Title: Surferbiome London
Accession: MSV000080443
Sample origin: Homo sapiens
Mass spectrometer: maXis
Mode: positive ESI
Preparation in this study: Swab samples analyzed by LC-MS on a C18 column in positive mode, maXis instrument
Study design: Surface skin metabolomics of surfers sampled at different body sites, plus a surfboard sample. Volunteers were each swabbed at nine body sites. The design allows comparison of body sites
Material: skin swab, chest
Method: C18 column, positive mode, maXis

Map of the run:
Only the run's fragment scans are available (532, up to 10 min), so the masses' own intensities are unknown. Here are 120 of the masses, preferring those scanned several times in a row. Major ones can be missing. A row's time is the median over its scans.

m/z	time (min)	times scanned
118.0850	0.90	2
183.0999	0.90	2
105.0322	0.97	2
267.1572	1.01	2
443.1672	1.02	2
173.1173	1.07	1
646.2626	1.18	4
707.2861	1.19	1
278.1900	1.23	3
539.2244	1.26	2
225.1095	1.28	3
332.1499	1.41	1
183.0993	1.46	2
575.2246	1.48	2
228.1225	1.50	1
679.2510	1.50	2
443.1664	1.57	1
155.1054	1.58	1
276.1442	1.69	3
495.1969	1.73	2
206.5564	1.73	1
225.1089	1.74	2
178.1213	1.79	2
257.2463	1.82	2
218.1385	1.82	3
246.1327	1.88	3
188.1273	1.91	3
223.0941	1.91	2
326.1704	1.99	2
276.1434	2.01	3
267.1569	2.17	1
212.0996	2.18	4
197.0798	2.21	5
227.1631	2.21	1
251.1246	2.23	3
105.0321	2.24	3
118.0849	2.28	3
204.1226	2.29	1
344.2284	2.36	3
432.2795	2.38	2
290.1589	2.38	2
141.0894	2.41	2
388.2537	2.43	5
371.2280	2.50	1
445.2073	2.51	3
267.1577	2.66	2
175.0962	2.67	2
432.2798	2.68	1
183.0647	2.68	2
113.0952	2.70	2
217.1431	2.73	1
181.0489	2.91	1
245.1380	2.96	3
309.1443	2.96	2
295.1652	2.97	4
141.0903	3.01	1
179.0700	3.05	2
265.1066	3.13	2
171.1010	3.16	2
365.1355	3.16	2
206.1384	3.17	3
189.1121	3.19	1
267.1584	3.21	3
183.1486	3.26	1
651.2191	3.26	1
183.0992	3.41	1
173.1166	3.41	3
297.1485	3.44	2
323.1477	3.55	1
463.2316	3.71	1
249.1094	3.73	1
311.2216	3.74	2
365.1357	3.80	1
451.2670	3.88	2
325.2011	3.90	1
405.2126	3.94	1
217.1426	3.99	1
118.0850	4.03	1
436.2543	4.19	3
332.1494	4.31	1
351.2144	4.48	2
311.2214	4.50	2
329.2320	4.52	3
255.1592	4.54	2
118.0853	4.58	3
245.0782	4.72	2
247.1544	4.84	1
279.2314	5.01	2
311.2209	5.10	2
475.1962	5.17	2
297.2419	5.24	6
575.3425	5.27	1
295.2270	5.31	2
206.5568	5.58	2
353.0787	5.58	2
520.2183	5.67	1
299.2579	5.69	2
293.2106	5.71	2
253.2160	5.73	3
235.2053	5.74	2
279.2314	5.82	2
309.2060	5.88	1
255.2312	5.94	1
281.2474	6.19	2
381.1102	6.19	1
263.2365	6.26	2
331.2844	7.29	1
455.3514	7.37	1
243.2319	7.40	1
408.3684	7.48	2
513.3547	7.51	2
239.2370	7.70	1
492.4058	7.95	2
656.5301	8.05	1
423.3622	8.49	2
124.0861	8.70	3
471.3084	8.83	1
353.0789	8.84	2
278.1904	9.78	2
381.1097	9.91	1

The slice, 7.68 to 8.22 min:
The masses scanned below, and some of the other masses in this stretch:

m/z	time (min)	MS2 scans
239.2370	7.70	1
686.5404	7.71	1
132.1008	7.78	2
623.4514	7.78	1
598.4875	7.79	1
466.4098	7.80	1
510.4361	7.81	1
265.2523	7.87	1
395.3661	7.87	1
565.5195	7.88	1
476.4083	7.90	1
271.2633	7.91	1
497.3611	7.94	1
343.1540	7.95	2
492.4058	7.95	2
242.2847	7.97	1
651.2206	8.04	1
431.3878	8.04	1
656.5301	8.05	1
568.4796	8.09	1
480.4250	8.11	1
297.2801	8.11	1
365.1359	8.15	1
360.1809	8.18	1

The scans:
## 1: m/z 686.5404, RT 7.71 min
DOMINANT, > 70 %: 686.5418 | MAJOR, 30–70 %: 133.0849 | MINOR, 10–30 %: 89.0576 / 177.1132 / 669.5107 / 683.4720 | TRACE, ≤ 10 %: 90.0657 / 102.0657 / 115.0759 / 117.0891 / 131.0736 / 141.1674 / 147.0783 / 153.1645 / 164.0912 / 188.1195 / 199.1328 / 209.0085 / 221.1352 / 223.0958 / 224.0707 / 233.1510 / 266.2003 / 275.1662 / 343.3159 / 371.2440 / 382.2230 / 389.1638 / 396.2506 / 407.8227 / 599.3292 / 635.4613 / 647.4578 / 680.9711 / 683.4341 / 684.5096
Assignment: Tentative composition C35H76NO11+.

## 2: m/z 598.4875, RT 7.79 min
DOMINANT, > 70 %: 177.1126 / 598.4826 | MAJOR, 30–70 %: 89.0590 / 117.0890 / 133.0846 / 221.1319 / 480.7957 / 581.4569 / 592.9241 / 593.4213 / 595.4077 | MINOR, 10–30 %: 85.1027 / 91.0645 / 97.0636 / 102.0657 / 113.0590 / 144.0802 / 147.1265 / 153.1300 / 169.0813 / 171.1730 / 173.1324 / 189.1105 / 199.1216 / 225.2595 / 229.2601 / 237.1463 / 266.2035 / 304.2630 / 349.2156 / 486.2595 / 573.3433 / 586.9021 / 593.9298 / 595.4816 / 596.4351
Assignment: Tentative composition C31H68NO9+.

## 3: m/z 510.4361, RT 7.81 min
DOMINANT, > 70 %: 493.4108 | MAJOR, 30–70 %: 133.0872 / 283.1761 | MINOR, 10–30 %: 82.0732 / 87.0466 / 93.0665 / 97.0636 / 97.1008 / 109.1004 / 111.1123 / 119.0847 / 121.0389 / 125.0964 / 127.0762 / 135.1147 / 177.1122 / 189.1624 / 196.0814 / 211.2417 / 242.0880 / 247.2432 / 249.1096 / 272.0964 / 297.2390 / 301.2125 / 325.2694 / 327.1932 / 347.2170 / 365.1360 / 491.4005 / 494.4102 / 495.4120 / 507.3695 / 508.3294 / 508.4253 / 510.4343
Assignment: Composition C27H60NO7+; not identified further. This scan alone may not settle the call.

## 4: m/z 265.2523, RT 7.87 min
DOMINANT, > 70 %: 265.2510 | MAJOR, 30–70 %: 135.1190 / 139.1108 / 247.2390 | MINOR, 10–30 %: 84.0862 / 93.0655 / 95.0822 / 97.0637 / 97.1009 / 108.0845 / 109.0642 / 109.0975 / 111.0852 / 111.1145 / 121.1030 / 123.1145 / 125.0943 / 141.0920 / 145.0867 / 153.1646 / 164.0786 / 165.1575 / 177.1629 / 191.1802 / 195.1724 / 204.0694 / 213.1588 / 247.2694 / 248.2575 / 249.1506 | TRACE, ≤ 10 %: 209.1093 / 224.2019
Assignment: Composition C18H33O+; not identified further.

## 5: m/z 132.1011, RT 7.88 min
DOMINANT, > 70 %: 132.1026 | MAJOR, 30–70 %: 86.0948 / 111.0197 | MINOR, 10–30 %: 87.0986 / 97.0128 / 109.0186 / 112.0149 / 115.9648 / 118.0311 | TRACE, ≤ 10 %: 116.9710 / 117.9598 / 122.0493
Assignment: Tentative composition C6H14NO2+. This scan alone may not settle the call.

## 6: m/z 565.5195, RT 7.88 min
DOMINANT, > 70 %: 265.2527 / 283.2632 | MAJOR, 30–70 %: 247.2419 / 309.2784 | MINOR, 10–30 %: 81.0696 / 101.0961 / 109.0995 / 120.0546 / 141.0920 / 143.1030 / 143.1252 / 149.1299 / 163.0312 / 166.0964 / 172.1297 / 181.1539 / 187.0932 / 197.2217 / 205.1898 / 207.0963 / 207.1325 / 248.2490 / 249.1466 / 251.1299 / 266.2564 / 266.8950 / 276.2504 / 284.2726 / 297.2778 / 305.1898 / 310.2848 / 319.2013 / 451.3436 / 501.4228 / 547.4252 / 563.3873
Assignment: Composition C36H69O4+; not identified further.

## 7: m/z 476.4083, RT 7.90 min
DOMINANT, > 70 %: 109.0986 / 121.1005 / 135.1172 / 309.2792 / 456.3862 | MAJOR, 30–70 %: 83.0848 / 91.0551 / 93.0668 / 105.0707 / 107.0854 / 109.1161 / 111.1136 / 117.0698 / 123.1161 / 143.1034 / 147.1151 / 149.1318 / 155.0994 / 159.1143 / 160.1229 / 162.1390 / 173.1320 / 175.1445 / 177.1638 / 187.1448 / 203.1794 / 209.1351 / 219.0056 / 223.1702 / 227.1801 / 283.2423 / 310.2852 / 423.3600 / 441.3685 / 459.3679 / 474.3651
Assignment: Tentative composition C30H54NO3+.

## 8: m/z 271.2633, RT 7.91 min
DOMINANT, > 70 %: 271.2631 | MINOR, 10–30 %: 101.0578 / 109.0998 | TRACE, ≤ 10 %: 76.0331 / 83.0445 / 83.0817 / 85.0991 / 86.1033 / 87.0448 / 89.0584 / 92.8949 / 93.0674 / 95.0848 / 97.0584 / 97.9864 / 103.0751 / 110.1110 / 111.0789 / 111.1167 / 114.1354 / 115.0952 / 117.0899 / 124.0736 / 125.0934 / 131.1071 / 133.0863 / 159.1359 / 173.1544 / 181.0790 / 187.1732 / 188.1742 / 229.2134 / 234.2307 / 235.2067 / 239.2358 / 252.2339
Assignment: Composition C17H35O2+; not identified further.

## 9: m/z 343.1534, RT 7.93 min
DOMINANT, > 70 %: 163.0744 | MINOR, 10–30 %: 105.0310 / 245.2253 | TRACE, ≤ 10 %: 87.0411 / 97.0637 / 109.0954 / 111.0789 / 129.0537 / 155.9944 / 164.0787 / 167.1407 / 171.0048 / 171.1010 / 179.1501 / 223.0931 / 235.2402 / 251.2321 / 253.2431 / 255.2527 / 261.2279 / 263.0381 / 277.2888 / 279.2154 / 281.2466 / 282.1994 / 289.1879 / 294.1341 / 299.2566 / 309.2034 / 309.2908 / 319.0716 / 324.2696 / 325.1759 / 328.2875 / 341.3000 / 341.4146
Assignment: Likely Di(propylene glycol) dibenzoate, CC(COCC(C)OC(=O)c1ccccc1)OC(=O)c1ccccc1 or a close isomer (C20H22O5, [M+H]+). Confidence 0.74.
Peak assignments:
- m/z 97.0637 C6H9O+
- m/z 129.0537 C6H9O3+
- m/z 163.0744 C10H11O2+
- m/z 171.1010 C9H15O3+
Candidates for C20H22O5 [M+H]+, with the chance of each:
- Di(propylene glycol) dibenzoate, CC(COCC(C)OC(=O)c1ccccc1)OC(=O)c1ccccc1, p=0.43
- 2-(2-benzoyloxypropoxy)propyl benzoate, CC(COC(=O)c1ccccc1)OCC(C)OC(=O)c1ccccc1, p=0.06
- 3-(3-benzoyloxypropoxy)propyl benzoate, O=C(OCCCOCCCOC(=O)c1ccccc1)c1ccccc1, p=0.04
- other, p=0.47

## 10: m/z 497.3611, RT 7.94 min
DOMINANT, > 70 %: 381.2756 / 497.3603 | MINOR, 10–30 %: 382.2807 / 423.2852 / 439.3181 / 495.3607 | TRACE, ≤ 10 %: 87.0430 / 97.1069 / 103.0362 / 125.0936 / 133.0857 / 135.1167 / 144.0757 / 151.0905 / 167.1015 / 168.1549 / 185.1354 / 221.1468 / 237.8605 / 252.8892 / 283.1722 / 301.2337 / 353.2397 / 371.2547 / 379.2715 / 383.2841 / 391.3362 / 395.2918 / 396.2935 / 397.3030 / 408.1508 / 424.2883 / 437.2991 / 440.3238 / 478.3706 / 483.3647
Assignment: Tentative composition C30H50NaO4+. Confidence 0.54.
Peak assignments:
- m/z 87.0430 C4H7O2+
- m/z 125.0936 C6H14NaO+
- m/z 135.1167 C10H15+
- m/z 381.2756 C24H38NaO2+
- m/z 391.3362 C29H43+
- m/z 423.2852 C26H40NaO3+ loss of C4H10O
- m/z 437.2991 C27H42NaO3+ loss of C3H8O
- m/z 497.3603 precursor

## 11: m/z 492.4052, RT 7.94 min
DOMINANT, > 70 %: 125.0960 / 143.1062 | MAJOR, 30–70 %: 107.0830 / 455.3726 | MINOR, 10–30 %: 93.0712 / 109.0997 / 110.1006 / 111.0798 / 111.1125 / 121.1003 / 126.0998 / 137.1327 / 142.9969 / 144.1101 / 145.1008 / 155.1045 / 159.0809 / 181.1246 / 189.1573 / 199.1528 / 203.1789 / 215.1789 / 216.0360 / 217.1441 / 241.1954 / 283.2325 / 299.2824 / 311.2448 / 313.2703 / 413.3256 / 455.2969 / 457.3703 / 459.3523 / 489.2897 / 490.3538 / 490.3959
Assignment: Tentative composition C30H54NO4+.

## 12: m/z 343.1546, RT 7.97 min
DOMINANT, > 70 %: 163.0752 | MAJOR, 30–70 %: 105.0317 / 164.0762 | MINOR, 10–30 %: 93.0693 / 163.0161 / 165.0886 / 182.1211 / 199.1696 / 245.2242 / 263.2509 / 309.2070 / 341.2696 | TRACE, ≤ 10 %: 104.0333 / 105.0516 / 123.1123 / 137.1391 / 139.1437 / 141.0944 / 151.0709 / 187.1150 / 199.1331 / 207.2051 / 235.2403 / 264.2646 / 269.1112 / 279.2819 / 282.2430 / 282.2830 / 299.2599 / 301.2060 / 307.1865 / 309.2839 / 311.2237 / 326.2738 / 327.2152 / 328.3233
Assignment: Likely Di(propylene glycol) dibenzoate, CC(COCC(C)OC(=O)c1ccccc1)OC(=O)c1ccccc1 or a close isomer (C20H22O5, [M+H]+). Much of the strong signal is not assigned to this ion.

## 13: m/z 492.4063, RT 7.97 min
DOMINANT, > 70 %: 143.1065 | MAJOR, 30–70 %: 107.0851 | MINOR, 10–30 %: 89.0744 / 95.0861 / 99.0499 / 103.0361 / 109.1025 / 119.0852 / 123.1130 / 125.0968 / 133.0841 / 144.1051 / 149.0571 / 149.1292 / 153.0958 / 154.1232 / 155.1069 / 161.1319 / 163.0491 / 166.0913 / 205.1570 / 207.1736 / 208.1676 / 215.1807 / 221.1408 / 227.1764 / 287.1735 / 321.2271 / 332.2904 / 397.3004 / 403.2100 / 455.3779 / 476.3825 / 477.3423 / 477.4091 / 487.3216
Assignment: Tentative composition C30H54NO4+.

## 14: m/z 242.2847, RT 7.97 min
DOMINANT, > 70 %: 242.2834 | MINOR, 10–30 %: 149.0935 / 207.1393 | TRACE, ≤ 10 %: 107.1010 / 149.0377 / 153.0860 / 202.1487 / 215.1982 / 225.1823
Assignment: Tentative composition C16H36N+.

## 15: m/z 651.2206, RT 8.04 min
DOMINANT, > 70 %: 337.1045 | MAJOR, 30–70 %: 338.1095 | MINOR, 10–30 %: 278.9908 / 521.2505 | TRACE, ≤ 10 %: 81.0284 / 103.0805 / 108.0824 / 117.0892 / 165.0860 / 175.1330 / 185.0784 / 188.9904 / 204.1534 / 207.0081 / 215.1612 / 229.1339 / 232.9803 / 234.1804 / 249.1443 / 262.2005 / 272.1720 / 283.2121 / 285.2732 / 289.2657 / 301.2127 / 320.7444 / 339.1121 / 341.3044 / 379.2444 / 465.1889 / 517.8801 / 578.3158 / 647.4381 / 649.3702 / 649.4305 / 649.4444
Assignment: Tentative composition C36H36NaO10+. Confidence 0.59.
Peak assignments:
- m/z 175.1330 C9H19O3+
- m/z 249.1443 C13H22NaO3+

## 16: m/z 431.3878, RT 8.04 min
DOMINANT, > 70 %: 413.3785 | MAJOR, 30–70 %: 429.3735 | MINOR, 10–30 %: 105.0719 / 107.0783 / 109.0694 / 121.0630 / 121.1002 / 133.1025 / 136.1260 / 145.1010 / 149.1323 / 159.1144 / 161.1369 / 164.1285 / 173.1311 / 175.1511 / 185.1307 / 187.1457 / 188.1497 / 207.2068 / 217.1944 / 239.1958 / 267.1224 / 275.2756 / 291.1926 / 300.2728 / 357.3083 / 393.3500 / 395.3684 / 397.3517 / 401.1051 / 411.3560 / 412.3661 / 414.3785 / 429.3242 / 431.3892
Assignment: Tentative composition C29H51O2+.

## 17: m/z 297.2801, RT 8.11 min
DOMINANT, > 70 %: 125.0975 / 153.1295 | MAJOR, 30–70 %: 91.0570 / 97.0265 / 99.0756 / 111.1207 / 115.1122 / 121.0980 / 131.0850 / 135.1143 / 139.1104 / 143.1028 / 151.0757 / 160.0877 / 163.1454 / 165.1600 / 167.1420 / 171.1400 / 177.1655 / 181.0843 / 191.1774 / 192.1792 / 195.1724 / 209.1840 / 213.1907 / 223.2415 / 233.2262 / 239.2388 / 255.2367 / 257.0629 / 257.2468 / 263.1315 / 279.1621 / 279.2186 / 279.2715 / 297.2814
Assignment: Tentative composition C19H37O2+. Much of the strong signal is not assigned to this ion.

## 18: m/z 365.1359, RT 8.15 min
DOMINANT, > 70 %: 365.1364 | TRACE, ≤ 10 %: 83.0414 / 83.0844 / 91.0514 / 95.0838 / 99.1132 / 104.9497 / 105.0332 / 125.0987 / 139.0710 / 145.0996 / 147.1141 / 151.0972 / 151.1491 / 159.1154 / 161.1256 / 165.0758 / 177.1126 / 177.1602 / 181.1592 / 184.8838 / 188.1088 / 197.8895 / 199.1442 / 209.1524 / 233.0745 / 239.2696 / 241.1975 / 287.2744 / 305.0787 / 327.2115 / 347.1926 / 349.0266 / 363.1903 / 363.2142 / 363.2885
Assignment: Tentative composition C20H22NaO5+.

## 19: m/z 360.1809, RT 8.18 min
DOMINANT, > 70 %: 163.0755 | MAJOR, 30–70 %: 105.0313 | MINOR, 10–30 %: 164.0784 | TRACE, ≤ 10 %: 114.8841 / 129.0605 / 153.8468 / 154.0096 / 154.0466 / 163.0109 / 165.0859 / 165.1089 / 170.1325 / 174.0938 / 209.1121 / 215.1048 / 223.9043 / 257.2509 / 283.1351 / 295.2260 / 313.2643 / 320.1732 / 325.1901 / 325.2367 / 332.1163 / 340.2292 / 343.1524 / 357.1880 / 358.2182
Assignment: Composition C20H26NO5+; not identified further. This scan alone may not settle the call. Confidence 0.94.
Peak assignments:
- m/z 163.0755 C10H11O2+
- m/z 215.1048 C14H15O2+

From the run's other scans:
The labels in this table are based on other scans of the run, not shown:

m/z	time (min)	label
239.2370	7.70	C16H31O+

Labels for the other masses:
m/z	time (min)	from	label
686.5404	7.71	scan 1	tentatively C35H76NO11+
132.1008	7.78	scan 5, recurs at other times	tentatively C6H14NO2+ (perhaps background, or a peak's tail)
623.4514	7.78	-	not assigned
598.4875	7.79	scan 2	tentatively C31H68NO9+
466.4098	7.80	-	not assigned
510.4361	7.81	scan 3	probably C27H60NO7+
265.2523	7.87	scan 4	probably C18H33O+
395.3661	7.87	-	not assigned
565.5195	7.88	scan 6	probably C36H69O4+
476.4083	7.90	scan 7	tentatively C30H54NO3+
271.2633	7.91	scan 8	probably C17H35O2+
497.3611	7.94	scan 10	tentatively C30H50NaO4+
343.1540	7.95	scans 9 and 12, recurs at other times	likely Di(propylene glycol) dibenzoate or an isomer, C20H22O5 [M+H]+, usually a lab contaminant (perhaps background, or a peak's tail)
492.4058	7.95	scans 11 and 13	tentatively C30H54NO4+
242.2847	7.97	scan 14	tentatively C16H36N+
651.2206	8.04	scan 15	tentatively C36H36NaO10+
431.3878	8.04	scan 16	tentatively C29H51O2+
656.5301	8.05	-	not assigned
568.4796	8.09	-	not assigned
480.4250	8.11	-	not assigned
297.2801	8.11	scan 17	tentatively C19H37O2+ (the spectrum may be mixed)
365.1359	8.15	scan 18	tentatively C20H22NaO5+
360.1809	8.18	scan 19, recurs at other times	probably C20H26NO5+ (perhaps background, or a peak's tail)